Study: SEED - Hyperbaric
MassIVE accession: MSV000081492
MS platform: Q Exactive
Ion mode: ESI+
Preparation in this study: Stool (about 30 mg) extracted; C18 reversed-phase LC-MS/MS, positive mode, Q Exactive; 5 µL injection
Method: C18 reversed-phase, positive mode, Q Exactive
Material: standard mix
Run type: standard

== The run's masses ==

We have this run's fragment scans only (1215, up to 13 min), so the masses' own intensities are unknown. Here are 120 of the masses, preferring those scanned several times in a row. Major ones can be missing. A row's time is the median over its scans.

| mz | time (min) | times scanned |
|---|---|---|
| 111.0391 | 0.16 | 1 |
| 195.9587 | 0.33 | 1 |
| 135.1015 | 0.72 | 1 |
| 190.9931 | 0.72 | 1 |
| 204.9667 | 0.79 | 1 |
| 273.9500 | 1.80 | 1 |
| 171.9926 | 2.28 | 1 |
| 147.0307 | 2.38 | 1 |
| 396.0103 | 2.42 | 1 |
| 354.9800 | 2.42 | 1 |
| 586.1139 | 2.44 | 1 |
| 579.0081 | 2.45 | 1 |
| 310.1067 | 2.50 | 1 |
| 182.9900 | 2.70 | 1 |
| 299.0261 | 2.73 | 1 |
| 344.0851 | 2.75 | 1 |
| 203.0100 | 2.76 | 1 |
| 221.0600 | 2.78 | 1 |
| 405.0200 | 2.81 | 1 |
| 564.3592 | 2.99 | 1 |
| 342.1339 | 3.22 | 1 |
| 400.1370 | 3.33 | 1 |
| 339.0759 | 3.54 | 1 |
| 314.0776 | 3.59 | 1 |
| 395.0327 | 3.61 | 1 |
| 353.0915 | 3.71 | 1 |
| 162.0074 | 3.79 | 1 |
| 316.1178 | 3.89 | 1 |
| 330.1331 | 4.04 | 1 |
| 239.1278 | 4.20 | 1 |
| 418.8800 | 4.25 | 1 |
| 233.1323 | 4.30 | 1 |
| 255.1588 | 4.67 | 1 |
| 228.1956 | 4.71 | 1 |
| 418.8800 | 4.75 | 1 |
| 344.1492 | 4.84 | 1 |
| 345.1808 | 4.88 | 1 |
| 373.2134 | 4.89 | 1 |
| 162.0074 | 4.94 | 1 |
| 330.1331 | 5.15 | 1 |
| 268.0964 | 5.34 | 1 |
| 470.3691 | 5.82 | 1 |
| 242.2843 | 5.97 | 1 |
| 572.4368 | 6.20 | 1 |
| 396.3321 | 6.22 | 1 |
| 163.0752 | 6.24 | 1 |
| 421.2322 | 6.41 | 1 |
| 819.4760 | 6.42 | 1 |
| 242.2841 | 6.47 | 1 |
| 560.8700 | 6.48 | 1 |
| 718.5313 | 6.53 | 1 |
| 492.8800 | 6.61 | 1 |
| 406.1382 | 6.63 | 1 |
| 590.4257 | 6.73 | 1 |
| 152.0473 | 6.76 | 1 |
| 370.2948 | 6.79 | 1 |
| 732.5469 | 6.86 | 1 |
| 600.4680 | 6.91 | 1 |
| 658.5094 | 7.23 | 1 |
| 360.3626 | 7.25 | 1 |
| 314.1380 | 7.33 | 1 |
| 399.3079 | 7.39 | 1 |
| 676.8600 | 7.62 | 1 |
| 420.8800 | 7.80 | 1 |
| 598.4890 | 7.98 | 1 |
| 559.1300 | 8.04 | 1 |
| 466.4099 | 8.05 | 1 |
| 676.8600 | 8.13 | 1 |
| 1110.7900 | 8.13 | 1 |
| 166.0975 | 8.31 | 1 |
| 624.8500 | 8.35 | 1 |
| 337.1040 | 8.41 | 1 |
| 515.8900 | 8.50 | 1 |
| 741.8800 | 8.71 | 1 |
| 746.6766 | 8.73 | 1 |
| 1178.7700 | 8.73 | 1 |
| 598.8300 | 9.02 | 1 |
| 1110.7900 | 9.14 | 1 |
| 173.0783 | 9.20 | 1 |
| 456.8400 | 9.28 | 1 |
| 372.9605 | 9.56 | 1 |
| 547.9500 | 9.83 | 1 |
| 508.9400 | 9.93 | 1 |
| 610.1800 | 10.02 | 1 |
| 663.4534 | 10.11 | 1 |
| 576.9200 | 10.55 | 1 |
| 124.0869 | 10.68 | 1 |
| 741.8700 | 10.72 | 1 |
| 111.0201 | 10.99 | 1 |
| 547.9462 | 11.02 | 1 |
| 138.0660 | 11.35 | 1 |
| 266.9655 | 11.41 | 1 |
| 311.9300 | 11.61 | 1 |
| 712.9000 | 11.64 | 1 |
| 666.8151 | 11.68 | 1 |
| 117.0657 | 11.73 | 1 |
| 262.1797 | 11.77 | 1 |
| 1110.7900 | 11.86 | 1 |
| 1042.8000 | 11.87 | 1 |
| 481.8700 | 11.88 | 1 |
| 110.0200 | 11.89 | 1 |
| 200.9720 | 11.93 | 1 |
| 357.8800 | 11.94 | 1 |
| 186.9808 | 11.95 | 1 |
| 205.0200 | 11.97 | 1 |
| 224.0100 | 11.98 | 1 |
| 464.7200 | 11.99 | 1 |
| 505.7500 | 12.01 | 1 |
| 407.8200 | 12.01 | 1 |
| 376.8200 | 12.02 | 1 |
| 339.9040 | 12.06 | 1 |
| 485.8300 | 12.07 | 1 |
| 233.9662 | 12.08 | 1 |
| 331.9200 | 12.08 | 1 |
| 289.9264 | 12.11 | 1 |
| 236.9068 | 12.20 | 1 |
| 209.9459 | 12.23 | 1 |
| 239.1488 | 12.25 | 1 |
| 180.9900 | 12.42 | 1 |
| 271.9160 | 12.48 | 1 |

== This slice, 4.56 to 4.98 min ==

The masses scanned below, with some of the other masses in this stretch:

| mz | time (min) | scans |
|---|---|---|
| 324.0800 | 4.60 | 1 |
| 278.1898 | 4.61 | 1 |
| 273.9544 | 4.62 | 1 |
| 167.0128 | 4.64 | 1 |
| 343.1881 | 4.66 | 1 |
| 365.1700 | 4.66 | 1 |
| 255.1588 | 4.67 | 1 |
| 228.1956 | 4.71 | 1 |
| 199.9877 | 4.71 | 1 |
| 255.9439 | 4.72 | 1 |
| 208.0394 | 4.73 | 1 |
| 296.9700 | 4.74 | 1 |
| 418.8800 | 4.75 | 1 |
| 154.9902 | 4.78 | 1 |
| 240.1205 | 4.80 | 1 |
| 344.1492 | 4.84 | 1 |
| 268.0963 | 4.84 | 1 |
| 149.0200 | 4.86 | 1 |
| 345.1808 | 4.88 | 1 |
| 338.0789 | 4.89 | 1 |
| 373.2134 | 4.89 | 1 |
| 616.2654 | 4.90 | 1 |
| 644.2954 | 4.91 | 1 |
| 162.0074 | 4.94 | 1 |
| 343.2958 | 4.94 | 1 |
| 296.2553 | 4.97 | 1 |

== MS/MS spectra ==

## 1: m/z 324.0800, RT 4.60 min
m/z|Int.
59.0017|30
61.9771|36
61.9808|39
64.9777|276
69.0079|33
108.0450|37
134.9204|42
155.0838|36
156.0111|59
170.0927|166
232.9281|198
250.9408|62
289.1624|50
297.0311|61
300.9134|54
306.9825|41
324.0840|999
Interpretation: Formula: undetermined. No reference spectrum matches.

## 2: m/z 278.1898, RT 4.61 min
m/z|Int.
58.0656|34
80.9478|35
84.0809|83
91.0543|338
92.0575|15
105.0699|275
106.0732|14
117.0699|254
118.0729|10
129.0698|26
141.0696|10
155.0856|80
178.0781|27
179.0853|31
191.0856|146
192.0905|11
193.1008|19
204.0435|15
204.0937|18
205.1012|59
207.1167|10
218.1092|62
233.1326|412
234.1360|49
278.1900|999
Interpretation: [M+H]+ of Amitriptyline (C20H23N); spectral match. CN(C)CCC=C1c2ccccc2CCc2ccccc21. Compound class: Benzenoids > Dibenzocycloheptenes.
Fragment ions: m/z 58.0656 C3H8N+ dimethyliminium | m/z 84.0809 C5H10N+ | m/z 91.0543 C7H7+ benzyl/tropylium | m/z 105.0699 C8H9+ | m/z 117.0699 C9H9+ | m/z 129.0698 C10H9+ | m/z 141.0696 C11H9+ | m/z 155.0856 C12H11+ | m/z 179.0853 C14H11+ | m/z 191.0856 C15H11+ | m/z 193.1008 C15H13+ | m/z 205.1012 C16H13+ from *C=C1c2ccccc2CCc2ccccc21 | m/z 207.1167 C16H15+ from *C=C1c2ccccc2CCc2ccccc21 | m/z 218.1092 C17H14+• | m/z 233.1326 C18H17+ | m/z 278.1900 C20H24N+ precursor

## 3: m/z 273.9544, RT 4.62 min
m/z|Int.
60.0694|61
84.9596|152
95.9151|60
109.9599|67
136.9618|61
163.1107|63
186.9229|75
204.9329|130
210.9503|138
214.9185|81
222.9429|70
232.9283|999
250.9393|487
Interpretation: Likely inorganic or metal-containing ion. (p = 0.80)

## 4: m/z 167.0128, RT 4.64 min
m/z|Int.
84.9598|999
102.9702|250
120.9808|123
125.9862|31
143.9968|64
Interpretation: Likely inorganic or metal-containing ion. (p = 0.80)

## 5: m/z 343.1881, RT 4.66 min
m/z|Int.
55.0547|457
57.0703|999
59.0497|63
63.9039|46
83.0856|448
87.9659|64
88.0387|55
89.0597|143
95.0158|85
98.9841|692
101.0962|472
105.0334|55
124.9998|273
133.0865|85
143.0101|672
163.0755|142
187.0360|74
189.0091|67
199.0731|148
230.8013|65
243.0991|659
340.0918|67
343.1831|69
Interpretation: Ion C14H32O7P+, likely [M+H]+ of C14H31O7P; structure open. (p = 0.96). Class: Organic phosphoric acids and derivatives.
Fragment ions: m/z 55.0547 C4H7+ | m/z 57.0703 C4H9+ | m/z 59.0497 C3H7O+ | m/z 83.0856 C6H11+ | m/z 89.0597 C4H9O2+ | m/z 98.9841 H4O4P+ | m/z 101.0962 C6H13O+ | m/z 105.0334 C7H5O+ | m/z 124.9998 C2H6O4P+ | m/z 133.0865 C6H13O3+ | m/z 143.0101 C2H8O5P+ | m/z 163.0755 C10H11O2+ | m/z 187.0360 C4H12O6P+ | m/z 199.0731 C6H16O5P+ | m/z 243.0991 C8H20O6P+

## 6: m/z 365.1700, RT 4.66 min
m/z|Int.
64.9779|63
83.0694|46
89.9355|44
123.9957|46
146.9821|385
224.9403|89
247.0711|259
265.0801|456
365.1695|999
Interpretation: Elutes with scan 5, and the two masses fit one molecule, C14H31O7P, as [M+H]+ there and [M+Na]+ here. The ion is then C14H31NaO7P+.
Possible structures for C14H31O7P [M+Na]+ (probability): bis(2-butoxyethyl) 2-hydroxyethyl phosphate, CCCCOCCOP(=O)(OCCO)OCCOCCCC (0.45) | other (0.55)
Fragment ions: m/z 146.9821 C2H5NaO4P+ | m/z 247.0711 C8H17NaO5P+ | m/z 265.0801 C8H19NaO6P+ | m/z 365.1695 C14H31NaO7P+ precursor

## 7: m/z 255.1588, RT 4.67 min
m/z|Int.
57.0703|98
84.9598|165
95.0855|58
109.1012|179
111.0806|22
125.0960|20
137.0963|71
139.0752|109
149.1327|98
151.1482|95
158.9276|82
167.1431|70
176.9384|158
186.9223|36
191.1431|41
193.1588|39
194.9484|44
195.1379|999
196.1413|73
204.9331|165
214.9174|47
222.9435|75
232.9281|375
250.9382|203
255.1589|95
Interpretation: Ion C14H23O4+, likely [M+H]+ of C14H22O4; structure open. (p = 0.89).
Fragment ions: m/z 57.0703 C4H9+ | m/z 95.0855 C7H11+ | m/z 109.1012 C8H13+ | m/z 137.0963 C9H13O+ | m/z 139.0752 C8H11O2+ | m/z 149.1327 C11H17+ | m/z 151.1482 C11H19+ | m/z 167.1431 C11H19O+ | m/z 191.1431 C13H19O+ | m/z 195.1379 C12H19O2+ | m/z 255.1589 C14H23O4+ precursor

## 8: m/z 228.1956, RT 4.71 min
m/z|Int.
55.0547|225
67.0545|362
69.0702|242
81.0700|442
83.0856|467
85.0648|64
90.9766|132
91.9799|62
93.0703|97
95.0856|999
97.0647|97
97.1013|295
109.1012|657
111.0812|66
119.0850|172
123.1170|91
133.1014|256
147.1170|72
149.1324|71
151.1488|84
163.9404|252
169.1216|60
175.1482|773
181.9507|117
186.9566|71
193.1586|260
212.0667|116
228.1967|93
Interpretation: The ion is C13H26NO2+. (p = 1.00).
Fragment ions: m/z 55.0547 C4H7+ | m/z 67.0545 C5H7+ | m/z 69.0702 C5H9+ | m/z 81.0700 C6H9+ | m/z 83.0856 C6H11+ | m/z 85.0648 C5H9O+ | m/z 93.0703 C7H9+ | m/z 95.0856 C7H11+ | m/z 97.0647 C6H9O+ | m/z 97.1013 C7H13+ | m/z 109.1012 C8H13+ | m/z 111.0812 C7H11O+ | m/z 119.0850 C9H11+ | m/z 123.1170 C9H15+ | m/z 133.1014 C10H13+ | m/z 147.1170 C11H15+ | m/z 149.1324 C11H17+ | m/z 151.1488 C11H19+ | m/z 169.1216 C10H17O2+ | m/z 175.1482 C13H19+ | m/z 193.1586 C13H21O+ | m/z 228.1967 C13H26NO2+ precursor

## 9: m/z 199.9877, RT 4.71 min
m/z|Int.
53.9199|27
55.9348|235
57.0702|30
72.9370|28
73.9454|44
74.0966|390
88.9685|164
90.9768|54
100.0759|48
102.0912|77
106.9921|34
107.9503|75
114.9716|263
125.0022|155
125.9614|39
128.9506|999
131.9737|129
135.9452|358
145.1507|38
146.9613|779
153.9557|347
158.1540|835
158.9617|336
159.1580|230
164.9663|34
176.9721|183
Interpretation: Likely inorganic or metal-containing ion. (p = 0.80)

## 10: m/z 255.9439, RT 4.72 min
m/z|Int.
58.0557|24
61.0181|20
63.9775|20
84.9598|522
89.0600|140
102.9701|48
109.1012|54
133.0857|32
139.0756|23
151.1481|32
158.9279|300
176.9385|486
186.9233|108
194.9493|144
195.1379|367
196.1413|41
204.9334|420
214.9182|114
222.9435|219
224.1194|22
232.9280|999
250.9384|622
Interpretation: Likely inorganic or metal-containing ion. (p = 0.80)

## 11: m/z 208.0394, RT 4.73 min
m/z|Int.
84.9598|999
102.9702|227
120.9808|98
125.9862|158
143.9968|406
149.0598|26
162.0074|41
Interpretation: Probably not a sample metabolite as such: calcium adduct ion, CaC7H10N3O2+. (p = 0.80)

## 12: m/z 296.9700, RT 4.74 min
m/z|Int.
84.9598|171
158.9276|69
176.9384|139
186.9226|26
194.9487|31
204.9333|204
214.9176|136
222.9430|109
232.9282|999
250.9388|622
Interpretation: Likely inorganic or metal-containing ion. (p = 0.80)

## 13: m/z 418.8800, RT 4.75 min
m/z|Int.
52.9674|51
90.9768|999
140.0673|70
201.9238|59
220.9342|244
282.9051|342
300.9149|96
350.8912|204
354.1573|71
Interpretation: Likely inorganic or metal-containing ion. (p = 0.80)

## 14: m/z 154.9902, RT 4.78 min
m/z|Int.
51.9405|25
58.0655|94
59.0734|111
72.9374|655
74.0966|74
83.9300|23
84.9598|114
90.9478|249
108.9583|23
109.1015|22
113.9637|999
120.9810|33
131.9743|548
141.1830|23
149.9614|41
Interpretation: Likely inorganic or metal-containing ion. (p = 0.80)

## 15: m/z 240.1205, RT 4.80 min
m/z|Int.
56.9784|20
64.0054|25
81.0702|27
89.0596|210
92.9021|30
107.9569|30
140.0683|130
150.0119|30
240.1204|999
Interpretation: Ion C10H19NNaO4+, likely [M+Na]+ of C10H19NO4; structure open. (p = 0.74).
Possible structures for C10H19NO4 [M+Na]+ (probability): Di-tert-butyl-iminodicarboxylate, CC(C)(C)OC(=O)NC(=O)OC(C)(C)C (0.12) | other (0.88)
Fragment ions: m/z 81.0702 C6H9+ | m/z 89.0596 C4H9O2+ | m/z 140.0683 C5H11NNaO2+ | m/z 240.1204 C10H19NNaO4+ precursor

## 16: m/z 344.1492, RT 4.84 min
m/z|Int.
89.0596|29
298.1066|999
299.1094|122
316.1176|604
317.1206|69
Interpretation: Ion C19H22NO5+, likely [M+H]+ of C19H21NO5; structure open. (p = 0.84).
Fragment ions: m/z 298.1066 C17H16NO4+ | m/z 316.1176 C17H18NO5+

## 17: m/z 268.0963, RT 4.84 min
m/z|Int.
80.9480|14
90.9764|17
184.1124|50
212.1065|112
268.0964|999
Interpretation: The ion is C16H14NO3+. (p = 0.92).
Fragment ions: m/z 184.1124 C13H14N+ | m/z 212.1065 C14H14NO+ | m/z 268.0964 C16H14NO3+ precursor

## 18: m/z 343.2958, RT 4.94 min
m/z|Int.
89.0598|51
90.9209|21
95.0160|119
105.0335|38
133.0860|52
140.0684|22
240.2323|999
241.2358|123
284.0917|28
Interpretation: The ion is C19H39N2O3+. (p = 1.00). Class: Carboxylic acids and derivatives.
Fragment ions: m/z 240.2323 C15H30NO+

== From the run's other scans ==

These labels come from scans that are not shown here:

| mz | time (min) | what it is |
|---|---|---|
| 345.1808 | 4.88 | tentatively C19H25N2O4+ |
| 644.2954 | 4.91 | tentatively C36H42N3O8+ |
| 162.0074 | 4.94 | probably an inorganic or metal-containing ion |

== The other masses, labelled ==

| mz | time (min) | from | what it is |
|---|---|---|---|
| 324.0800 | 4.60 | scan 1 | not assigned |
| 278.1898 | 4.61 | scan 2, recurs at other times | putatively Amitriptyline, C20H23N [M+H]+ (perhaps background, or a peak's tail) |
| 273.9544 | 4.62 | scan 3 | probably an inorganic or metal-containing ion |
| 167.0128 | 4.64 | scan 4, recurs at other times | probably an inorganic or metal-containing ion (perhaps background, or a peak's tail) |
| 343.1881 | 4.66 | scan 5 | probably C14H31O7P [M+H]+ |
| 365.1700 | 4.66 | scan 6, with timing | probably [M+Na]+ of the molecule that gives 343.1881 (C14H31O7P) |
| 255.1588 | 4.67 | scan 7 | probably C14H22O4 [M+H]+ |
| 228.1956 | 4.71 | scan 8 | C13H26NO2+ |
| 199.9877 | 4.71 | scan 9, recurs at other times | probably an inorganic or metal-containing ion (perhaps background, or a peak's tail) |
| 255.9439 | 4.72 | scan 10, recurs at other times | probably an inorganic or metal-containing ion (perhaps background, or a peak's tail) |
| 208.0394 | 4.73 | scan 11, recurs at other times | probably a calcium adduct ion (perhaps background, or a peak's tail) |
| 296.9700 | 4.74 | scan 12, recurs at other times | probably an inorganic or metal-containing ion (perhaps background, or a peak's tail) |
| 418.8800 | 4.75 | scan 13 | probably an inorganic or metal-containing ion |
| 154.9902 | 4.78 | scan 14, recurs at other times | probably an inorganic or metal-containing ion (perhaps background, or a peak's tail) |
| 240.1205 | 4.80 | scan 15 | probably C10H19NO4 [M+Na]+ |
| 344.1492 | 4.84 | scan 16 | probably C19H21NO5 [M+H]+ |
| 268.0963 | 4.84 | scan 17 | C16H14NO3+ |
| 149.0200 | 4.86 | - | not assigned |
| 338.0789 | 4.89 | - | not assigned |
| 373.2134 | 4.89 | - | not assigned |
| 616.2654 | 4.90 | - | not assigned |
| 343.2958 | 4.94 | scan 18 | C19H39N2O3+ |
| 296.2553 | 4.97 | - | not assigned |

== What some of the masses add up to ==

- At 4.66 min, 2 masses probably come from one molecule, C14H31O7P: 343.1881 [M+H]+ and 365.1700 [M+Na]+.